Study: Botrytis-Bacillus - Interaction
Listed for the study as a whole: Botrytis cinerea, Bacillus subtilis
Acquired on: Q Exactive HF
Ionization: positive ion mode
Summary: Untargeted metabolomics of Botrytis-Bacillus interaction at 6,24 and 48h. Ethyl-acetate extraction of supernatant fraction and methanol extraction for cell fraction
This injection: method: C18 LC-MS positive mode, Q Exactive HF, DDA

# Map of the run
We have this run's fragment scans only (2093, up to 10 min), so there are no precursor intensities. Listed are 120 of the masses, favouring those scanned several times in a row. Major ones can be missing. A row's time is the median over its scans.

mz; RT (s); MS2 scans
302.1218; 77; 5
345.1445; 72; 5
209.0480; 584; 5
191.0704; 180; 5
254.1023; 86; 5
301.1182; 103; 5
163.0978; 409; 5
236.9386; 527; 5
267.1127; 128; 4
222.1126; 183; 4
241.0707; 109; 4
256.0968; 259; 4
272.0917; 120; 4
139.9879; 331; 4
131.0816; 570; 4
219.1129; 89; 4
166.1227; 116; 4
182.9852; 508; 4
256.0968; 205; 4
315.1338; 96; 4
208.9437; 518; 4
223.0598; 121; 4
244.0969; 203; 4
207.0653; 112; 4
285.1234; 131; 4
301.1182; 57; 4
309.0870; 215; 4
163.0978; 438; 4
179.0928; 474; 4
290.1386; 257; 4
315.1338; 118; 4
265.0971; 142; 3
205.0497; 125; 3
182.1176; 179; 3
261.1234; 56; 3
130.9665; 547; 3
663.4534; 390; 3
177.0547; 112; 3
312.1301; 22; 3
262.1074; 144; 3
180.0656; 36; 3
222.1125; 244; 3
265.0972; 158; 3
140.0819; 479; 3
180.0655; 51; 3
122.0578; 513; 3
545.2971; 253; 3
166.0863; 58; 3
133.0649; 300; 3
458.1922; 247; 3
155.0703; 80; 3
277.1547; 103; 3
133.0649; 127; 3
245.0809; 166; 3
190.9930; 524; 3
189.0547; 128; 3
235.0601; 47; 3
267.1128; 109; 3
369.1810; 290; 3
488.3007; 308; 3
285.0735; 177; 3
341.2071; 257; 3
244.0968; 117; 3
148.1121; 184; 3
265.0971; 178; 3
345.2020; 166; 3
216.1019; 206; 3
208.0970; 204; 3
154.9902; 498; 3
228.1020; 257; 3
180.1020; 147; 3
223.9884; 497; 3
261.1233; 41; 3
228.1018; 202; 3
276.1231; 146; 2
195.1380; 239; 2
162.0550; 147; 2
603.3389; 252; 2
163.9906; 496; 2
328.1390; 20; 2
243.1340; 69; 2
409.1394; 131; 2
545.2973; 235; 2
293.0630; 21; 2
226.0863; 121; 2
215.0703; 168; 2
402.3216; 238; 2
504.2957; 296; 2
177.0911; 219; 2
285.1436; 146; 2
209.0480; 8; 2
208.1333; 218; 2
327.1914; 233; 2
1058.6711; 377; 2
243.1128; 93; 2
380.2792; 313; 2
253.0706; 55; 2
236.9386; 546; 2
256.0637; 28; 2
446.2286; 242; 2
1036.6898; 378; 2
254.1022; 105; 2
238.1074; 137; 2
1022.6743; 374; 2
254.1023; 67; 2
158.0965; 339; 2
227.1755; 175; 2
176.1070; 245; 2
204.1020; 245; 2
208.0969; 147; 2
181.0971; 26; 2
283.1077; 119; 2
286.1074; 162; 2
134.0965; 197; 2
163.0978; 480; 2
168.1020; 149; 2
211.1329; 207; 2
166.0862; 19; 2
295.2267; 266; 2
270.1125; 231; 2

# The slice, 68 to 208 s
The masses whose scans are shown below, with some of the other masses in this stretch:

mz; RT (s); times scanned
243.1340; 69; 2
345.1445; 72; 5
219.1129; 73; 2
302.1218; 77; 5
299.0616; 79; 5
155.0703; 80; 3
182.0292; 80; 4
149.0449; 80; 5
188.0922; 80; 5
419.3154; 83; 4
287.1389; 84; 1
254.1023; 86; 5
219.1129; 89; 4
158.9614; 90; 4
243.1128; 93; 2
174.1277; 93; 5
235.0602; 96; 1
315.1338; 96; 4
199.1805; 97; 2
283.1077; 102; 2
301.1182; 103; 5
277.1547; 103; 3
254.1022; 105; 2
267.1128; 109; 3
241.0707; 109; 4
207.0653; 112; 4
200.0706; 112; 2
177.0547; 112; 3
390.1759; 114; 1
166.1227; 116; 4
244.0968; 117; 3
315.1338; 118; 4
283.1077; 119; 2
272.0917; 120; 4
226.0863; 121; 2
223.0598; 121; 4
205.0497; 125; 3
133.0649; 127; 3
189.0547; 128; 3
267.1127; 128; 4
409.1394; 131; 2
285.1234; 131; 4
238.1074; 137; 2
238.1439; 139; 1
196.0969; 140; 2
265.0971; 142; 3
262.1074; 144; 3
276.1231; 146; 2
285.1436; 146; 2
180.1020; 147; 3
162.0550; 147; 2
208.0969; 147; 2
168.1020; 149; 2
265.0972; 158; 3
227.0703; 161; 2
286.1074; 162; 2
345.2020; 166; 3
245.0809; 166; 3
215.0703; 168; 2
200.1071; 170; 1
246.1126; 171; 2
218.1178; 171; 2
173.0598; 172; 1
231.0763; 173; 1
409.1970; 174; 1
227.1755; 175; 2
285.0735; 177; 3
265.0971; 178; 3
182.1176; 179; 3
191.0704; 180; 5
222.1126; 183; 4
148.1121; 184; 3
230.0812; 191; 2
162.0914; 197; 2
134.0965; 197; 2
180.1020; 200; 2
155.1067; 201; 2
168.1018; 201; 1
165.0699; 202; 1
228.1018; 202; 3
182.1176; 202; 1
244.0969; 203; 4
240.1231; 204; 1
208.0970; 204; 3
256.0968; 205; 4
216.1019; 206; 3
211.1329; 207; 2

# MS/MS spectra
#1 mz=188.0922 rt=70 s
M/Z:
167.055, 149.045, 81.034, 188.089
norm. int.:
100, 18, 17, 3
Reads as siloxane background ion. (p = 0.95)

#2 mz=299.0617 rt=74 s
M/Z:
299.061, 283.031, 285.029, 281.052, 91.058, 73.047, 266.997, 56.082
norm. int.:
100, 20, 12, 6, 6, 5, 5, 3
Reads as metal adduct ion. (p = 0.52)

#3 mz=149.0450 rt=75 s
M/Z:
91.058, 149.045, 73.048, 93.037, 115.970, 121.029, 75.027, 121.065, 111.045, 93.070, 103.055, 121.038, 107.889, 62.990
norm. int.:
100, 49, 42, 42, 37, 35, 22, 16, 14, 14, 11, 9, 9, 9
Small ions: 111.045 C6H7O2+.

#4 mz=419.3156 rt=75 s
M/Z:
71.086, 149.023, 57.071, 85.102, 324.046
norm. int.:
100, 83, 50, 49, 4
Likely formula C26H42O4 ([M+H]+, ion C26H43O4+). (p = 0.98).
Fragment ions:
57.071: C4H9+
71.086: C5H11+
85.102: C6H13+
149.023: C8H5O3+

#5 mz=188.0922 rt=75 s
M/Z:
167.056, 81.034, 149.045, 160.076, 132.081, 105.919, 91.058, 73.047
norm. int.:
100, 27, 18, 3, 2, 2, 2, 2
Reads as siloxane background ion. (p = 0.95)

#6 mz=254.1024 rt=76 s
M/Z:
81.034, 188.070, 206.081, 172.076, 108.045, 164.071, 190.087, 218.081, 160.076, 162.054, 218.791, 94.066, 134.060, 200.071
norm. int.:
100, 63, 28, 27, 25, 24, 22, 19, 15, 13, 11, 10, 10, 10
Likely formula C12H15NO5 ([M+H]+, ion C12H16NO5+). (p = 0.71).
Ranked candidates for C12H15NO5 [M+H]+:
0.27 O=Cc1ccc2n1CC1(CC(O)C(CO)O1)OC2
0.15 O=Cc1ccc2n1CC1(CC(O)C(O)CO1)OC2
0.05 O=Cc1ccc2n1CC1(CC2)OC(O)C(CO)O1
0.53 none of these
Fragment ions:
81.034: C5H5O+
94.066: C6H8N+
108.045: C6H6NO+
134.060: C8H8NO+
160.076: C10H10NO+
164.071: C9H10NO2+
172.076: C11H10NO+
188.070: C11H10NO2+
190.087: C11H12NO2+
200.071: C12H10NO2+
206.081: C11H12NO3+
218.081: C12H12NO3+

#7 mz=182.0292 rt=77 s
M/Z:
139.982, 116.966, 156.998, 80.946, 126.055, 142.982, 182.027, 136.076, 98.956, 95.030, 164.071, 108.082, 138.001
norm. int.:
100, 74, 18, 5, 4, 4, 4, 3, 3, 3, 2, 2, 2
Reads as inorganic or metal-containing ion. (p = 0.80)

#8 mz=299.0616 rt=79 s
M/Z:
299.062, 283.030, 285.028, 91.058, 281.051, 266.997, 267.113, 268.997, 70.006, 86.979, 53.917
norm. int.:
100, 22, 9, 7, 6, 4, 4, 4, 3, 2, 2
Reads as metal adduct ion. (p = 0.52)

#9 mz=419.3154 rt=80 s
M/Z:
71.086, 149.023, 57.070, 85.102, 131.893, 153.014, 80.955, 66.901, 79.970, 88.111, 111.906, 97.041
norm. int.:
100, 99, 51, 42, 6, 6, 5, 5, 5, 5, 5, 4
Likely formula C26H42O4 ([M+H]+, ion C26H43O4+). (p = 0.97).
Fragment ions:
57.070: C4H9+
71.086: C5H11+
85.102: C6H13+
149.023: C8H5O3+

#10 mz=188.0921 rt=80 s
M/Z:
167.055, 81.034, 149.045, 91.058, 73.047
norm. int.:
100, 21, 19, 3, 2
Reads as siloxane background ion. (p = 0.95)

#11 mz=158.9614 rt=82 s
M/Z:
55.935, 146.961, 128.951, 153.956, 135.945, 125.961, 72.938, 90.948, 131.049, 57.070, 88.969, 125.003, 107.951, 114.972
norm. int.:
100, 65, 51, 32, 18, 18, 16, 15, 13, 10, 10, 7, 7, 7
Reads as salt cluster ion. (p = 0.80)

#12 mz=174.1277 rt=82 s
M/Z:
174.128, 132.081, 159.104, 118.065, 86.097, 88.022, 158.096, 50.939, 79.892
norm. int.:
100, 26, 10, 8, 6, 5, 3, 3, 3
Likely 2,2,4-Trimethyl-1,2-dihydroquinoline, CC1=CC(C)(C)Nc2ccccc21 (C12H15N, [M+H]+). (p = 0.79).
Ranked candidates for C12H15N [M+H]+:
0.79 2,2,4-Trimethyl-1,2-dihydroquinoline, CC1=CC(C)(C)Nc2ccccc21
0.21 none of these
Fragment ions:
86.097: C5H12N+
118.065: C8H8N+
132.081: C9H10N+
158.096: C11H12N+
159.104: C11H13N+•
174.128: C12H16N+ (precursor)

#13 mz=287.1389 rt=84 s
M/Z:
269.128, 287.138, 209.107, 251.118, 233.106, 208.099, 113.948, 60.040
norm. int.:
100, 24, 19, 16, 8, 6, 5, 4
Likely formula C16H18N2O3 ([M+H]+, ion C16H19N2O3+).

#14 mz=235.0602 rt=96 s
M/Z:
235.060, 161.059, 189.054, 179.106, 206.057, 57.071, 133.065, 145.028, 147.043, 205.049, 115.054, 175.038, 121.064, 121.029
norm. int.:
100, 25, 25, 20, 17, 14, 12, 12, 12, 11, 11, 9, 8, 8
Likely formula C12H10O5 ([M+H]+, ion C12H11O5+). (p = 0.85).
Fragment ions:
115.054: C9H7+
121.029: C7H5O2+
121.064: C8H9O+
133.065: C9H9O+
145.028: C9H5O2+
161.059: C10H9O2+
189.054: C11H9O3+
205.049: C11H9O4+
206.057: C11H10O4+•
235.060: C12H11O5+ (precursor)

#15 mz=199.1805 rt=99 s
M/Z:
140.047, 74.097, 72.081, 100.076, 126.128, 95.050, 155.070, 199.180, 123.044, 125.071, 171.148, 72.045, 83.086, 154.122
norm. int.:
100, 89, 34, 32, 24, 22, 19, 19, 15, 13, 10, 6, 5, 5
Likely formula C11H22N2O ([M+H]+, ion C11H23N2O+). (p = 0.94).
Ranked candidates for C11H22N2O [M+H]+:
0.27 3-cyclohexyl-1,1-diethylurea, CCN(CC)C(=O)NC1CCCCC1
0.73 none of these
Fragment ions:
72.045: C3H6NO+
72.081: C4H10N+
74.097: C4H12N+
83.086: C6H11+
95.050: C6H7O+
100.076: C5H10NO+
126.128: C8H16N+
154.122: C9H16NO+
199.180: C11H23N2O+ (precursor)

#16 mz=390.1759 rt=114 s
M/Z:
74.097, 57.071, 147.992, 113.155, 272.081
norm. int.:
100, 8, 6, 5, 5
Ion formula probably C17H28NO9+. (p = 0.65).
Fragment ions:
57.071: C4H9+
74.097: C4H12N+

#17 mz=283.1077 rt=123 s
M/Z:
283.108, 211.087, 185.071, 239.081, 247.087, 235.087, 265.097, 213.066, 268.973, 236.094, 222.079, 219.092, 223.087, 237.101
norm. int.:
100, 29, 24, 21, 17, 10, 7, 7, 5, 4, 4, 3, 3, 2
Likely formula C16H14N2O3 ([M+H]+, ion C16H15N2O3+). (p = 0.86).
Fragment ions:
185.071: C11H9N2O+
211.087: C13H11N2O+
213.066: C12H9N2O2+
219.092: C15H11N2+
222.079: C14H10N2O+•
223.087: C14H11N2O+
235.087: C15H11N2O+
236.094: C15H12N2O+•
239.081: C14H11N2O2+
247.087: C16H11N2O+
283.108: C16H15N2O3+ (precursor)

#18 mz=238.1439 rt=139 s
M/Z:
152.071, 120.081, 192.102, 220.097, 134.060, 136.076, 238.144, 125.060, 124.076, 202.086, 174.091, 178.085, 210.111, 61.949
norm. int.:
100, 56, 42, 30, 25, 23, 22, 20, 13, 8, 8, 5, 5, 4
Likely formula C13H19NO3 ([M+H]+, ion C13H20NO3+). (p = 0.71).
Fragment ions:
120.081: C8H10N+
124.076: C7H10NO+
125.060: C7H9O2+
134.060: C8H8NO+
136.076: C8H10NO+
152.071: C8H10NO2+
174.091: C11H12NO+
192.102: C11H14NO2+
238.144: C13H20NO3+ (precursor)

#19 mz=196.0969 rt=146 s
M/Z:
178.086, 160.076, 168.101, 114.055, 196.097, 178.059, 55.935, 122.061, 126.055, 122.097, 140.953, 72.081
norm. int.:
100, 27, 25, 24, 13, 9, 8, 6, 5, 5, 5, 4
Likely formula C10H13NO3 ([M+H]+, ion C10H14NO3+). (p = 0.79).
Ranked candidates for C10H13NO3 [M+H]+:
0.10 CCCNc1c(O)cccc1C(=O)O
0.04 2-(4-hydroxyanilino)butanoic acid, CCC(Nc1ccc(O)cc1)C(=O)O
0.86 none of these
Fragment ions:
72.081: C4H10N+
114.055: C5H8NO2+
122.061: C7H8NO+
122.097: C8H12N+
126.055: C6H8NO2+
160.076: C10H10NO+
168.101: C9H14NO2+
178.086: C10H12NO2+
196.097: C10H14NO3+ (precursor)

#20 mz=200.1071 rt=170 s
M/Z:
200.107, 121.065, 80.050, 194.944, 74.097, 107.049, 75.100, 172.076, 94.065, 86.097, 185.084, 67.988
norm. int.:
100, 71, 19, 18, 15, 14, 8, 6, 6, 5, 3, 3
The ion is C13H14NO+. (p = 0.98).
Fragment ions:
80.050: C5H6N+
94.065: C6H8N+
107.049: C7H7O+
121.065: C8H9O+
172.076: C11H10NO+
200.107: C13H14NO+ (precursor)

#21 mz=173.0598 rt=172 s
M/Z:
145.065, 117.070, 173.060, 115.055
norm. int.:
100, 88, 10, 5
The ion is C11H9O2+. (p = 1.00).
Fragment ions:
115.055: C9H7+
117.070: C9H9+
145.065: C10H9O+
173.060: C11H9O2+ (precursor)

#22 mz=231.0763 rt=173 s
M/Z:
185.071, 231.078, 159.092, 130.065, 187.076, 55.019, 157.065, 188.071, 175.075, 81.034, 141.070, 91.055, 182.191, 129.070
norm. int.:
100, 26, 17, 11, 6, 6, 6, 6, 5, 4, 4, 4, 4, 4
The ion is C12H11N2O3+. (p = 0.99).
Fragment ions:
55.019: C3H3O+
81.034: C5H5O+
130.065: C9H8N+
141.070: C11H9+
157.065: C11H9O+
159.092: C10H11N2+
175.075: C11H11O2+
185.071: C11H9N2O+
188.071: C11H10NO2+
231.078: C12H11N2O3+ (precursor)

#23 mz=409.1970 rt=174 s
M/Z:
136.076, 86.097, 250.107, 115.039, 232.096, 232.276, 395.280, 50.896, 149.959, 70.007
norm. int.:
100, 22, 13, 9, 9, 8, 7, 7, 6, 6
Small ions: 136.076 C8H10NO+, 86.097 C5H12N+. Possible markers: 136.076 (tyrosine immonium), 86.097 (leucine or isoleucine immonium). Candidate ion formulas, none certain: C20H29N2O7+ 0.20.

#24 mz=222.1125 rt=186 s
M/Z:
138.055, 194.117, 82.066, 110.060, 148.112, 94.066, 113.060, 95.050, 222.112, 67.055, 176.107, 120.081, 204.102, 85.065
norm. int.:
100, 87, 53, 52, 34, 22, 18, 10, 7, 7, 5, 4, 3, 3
Likely formula C12H15NO3 ([M+H]+, ion C12H16NO3+). (p = 0.80).
Ranked candidates for C12H15NO3 [M+H]+:
0.31 CCC(C)C1C(=O)OCc2ccc(C=O)n21
0.03 Cc1ccc(C=O)n1C1C(=O)OC(C)C1C (in silico)
0.66 none of these
Fragment ions:
67.055: C5H7+
82.066: C5H8N+
94.066: C6H8N+
95.050: C6H7O+
110.060: C6H8NO+
113.060: C6H9O2+
138.055: C7H8NO2+
148.112: C10H14N+
176.107: C11H14NO+
194.117: C11H16NO2+
222.112: C12H16NO3+ (precursor)

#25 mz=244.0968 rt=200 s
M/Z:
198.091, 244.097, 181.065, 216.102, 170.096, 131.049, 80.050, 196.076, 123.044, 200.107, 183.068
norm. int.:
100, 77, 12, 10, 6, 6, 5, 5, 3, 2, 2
The ion is C14H14NO3+. (p = 1.00).
Fragment ions:
80.050: C5H6N+
131.049: C9H7O+
170.096: C12H12N+
181.065: C13H9O+
196.076: C13H10NO+
198.091: C13H12NO+
216.102: C13H14NO2+
244.097: C14H14NO3+ (precursor)

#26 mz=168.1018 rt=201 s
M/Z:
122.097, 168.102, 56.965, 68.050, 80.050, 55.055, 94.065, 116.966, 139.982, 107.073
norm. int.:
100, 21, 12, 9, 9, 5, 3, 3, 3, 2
[M+H]+ of C9H13NO2; best candidate, uncertain: 3-methyl-2-pyrrol-1-ylbutanoic acid, CC(C)C(C(=O)O)n1cccc1. (p = 0.67).
Ranked candidates for C9H13NO2 [M+H]+:
0.67 3-methyl-2-pyrrol-1-ylbutanoic acid, CC(C)C(C(=O)O)n1cccc1
0.03 2-methyl-2-pyrrol-1-ylbutanoic acid, CCC(C)(C(=O)O)n1cccc1
0.30 none of these
Fragment ions:
55.055: C4H7+
68.050: C4H6N+
80.050: C5H6N+
122.097: C8H12N+
168.102: C9H14NO2+ (precursor)

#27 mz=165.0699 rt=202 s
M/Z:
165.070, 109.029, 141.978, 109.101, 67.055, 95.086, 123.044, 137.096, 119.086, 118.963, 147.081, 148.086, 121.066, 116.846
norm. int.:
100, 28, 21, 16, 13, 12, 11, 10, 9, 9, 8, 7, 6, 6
Ion formula probably C13H9+. May be an in-source fragment.

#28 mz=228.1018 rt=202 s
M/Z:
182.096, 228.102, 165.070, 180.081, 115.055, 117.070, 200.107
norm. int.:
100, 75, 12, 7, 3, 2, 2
The ion is C14H14NO2+. (p = 1.00).
Fragment ions:
165.070: C13H9+
180.081: C13H10N+
182.096: C13H12N+
228.102: C14H14NO2+ (precursor)

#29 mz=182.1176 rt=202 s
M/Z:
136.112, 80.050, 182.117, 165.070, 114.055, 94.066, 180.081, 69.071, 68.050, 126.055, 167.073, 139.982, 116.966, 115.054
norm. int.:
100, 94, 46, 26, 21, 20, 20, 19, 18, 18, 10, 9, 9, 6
The ion is C10H16NO2+. (p = 1.00).
Fragment ions:
68.050: C4H6N+
69.071: C5H9+
80.050: C5H6N+
94.066: C6H8N+
114.055: C5H8NO2+
115.054: C9H7+
126.055: C6H8NO2+
136.112: C9H14N+
182.117: C10H16NO2+ (precursor)

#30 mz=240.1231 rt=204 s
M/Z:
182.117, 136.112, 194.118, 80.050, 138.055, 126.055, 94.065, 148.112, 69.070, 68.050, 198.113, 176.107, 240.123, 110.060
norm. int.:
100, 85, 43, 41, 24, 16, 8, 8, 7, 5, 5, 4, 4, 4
Likely formula C12H17NO4 ([M+H]+, ion C12H18NO4+). (p = 0.99).
Ranked candidates for C12H17NO4 [M+H]+:
0.12 2-[2-(2-hydroxyacetyl)pyrrol-1-yl]-3-methylpentanoic acid, CCC(C)C(C(=O)O)n1cccc1C(=O)CO
0.88 none of these
Fragment ions:
68.050: C4H6N+
69.070: C5H9+
80.050: C5H6N+
94.065: C6H8N+
126.055: C6H8NO2+
136.112: C9H14N+
138.055: C7H8NO2+
148.112: C10H14N+
176.107: C11H14NO+
182.117: C10H16NO2+
194.118: C11H16NO2+
198.113: C10H16NO3+
240.123: C12H18NO4+ (precursor)

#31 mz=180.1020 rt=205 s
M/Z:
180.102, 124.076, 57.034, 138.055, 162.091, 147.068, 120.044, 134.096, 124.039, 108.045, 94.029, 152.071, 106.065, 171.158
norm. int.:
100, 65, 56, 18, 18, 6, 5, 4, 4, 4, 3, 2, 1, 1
Likely formula C10H13NO2 ([M+H]+, ion C10H14NO2+). (p = 0.96).
Fragment ions:
57.034: C3H5O+
94.029: C5H4NO+
108.045: C6H6NO+
120.044: C7H6NO+
124.039: C6H6NO2+
124.076: C7H10NO+
134.096: C9H12N+
138.055: C7H8NO2+
162.091: C10H12NO+
180.102: C10H14NO2+ (precursor)

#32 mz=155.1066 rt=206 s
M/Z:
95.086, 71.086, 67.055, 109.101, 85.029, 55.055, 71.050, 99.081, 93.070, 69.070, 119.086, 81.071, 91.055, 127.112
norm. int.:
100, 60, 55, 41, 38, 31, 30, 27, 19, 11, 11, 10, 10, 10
The ion is C9H15O2+. (p = 1.00).
Ranked candidates:
0.10 5-pentyl-3H-furan-2-one, CCCCCC1=CCC(=O)O1 as [M+H]+
0.06 4-oxononanoic acid, CCCCCC(=O)CCC(=O)O as [M+H-H2O]+
0.84 none of these
Fragment ions:
55.055: C4H7+
67.055: C5H7+
69.070: C5H9+
71.050: C4H7O+
71.086: C5H11+
81.071: C6H9+
85.029: C4H5O2+
91.055: C7H7+
93.070: C7H9+
95.086: C7H11+
99.081: C6H11O+
109.101: C8H13+
119.086: C9H11+
127.112: C8H15O+

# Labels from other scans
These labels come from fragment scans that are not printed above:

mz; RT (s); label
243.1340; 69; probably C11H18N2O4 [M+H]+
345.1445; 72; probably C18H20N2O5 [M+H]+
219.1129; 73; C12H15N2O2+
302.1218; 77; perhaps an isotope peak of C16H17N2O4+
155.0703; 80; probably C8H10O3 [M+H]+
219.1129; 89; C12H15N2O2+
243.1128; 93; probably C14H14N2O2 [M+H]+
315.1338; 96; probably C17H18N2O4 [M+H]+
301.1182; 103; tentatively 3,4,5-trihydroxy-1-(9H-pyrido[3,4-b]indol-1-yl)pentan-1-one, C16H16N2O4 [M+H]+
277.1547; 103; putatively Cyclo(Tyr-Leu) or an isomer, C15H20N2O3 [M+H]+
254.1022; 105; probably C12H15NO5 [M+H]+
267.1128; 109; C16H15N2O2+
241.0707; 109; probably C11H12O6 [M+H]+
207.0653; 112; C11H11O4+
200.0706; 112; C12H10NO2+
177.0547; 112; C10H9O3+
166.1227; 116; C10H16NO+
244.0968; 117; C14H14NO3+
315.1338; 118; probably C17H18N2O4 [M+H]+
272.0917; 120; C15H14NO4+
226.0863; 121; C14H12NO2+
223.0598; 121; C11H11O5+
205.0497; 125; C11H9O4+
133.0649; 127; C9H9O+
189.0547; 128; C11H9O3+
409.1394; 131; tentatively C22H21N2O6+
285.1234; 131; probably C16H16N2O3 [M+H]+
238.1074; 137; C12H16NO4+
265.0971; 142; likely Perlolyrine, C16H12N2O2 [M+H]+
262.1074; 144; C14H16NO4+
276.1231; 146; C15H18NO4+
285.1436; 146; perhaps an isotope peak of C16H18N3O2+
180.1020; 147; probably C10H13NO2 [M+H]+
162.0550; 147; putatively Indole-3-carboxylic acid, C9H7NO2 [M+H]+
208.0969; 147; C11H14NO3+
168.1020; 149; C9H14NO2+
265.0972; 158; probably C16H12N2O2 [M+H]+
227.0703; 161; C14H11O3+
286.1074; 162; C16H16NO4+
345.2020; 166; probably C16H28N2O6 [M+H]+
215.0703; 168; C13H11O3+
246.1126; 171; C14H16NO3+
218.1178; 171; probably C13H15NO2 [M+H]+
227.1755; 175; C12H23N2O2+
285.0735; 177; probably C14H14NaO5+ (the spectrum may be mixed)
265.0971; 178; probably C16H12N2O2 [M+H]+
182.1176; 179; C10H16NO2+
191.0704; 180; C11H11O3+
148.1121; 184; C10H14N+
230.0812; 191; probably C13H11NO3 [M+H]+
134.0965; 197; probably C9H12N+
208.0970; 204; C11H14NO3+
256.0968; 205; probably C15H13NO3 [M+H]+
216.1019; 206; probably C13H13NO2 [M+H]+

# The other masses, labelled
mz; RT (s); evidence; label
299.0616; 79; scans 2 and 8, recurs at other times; probably a metal adduct ion (perhaps background, or a peak's tail)
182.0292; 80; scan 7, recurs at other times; probably an inorganic or metal-containing ion (perhaps background, or a peak's tail)
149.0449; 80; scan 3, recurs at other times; unknown (perhaps background, or a peak's tail)
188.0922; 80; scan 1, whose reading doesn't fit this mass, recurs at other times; unknown (perhaps background, or a peak's tail)
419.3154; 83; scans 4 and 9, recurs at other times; probably C26H42O4 [M+H]+ (perhaps background, or a peak's tail)
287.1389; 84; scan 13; probably C16H18N2O3 [M+H]+
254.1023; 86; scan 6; probably C12H15NO5 [M+H]+
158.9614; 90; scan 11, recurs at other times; probably a salt cluster ion (perhaps background, or a peak's tail)
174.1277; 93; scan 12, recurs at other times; likely 2,2,4-Trimethyl-1,2-dihydroquinoline, C12H15N [M+H]+, usually a lab contaminant (perhaps background, or a peak's tail)
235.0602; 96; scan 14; probably C12H10O5 [M+H]+
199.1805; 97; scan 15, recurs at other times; probably C11H22N2O [M+H]+ (perhaps background, or a peak's tail)
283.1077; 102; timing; probably [M+H-H2O]+ of the molecule that gives 301.1182 (C16H16N2O4)
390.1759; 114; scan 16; tentatively C17H28NO9+
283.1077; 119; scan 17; probably C16H14N2O3 [M+H]+
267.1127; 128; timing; probably [M+H-H2O]+ of the molecule that gives 285.1234 (C16H16N2O3)
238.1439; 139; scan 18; probably C13H19NO3 [M+H]+
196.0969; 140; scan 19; probably C10H13NO3 [M+H]+
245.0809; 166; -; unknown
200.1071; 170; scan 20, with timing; probably [M+H-H2O]+ of the molecule that gives 218.1178 (C13H15NO2)
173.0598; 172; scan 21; C11H9O2+
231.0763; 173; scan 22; C12H11N2O3+
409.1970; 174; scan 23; unknown
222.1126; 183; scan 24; probably C12H15NO3 [M+H]+
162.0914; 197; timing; probably [M+H-H2O]+ of the molecule that gives 180.1020 (C10H13NO2)
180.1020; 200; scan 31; probably C10H13NO2 [M+H]+
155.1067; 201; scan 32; C9H15O2+
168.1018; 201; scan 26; tentatively 3-methyl-2-pyrrol-1-ylbutanoic acid, C9H13NO2 [M+H]+
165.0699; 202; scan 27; tentatively C13H9+
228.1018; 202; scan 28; C14H14NO2+
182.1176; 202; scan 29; C10H16NO2+
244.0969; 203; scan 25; C14H14NO3+
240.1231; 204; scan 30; probably C12H17NO4 [M+H]+
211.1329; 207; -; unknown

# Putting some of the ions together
- At 103 s, 2 masses probably come from one molecule, tentatively 3,4,5-trihydroxy-1-(9H-pyrido[3,4-b]indol-1-yl)pentan-1-one (C16H16N2O4): 301.1182 [M+H]+ and 283.1077 [M+H-H2O]+.
- At 131 s, 2 masses probably come from one molecule, C16H16N2O3: 285.1234 [M+H]+ and 267.1127 [M+H-H2O]+.
- At 171 s, 2 masses probably come from one molecule, C13H15NO2: 218.1178 [M+H]+ and 200.1071 [M+H-H2O]+.
- At 200 s, 2 masses probably come from one molecule, C10H13NO2: 180.1020 [M+H]+ and 162.0914 [M+H-H2O]+.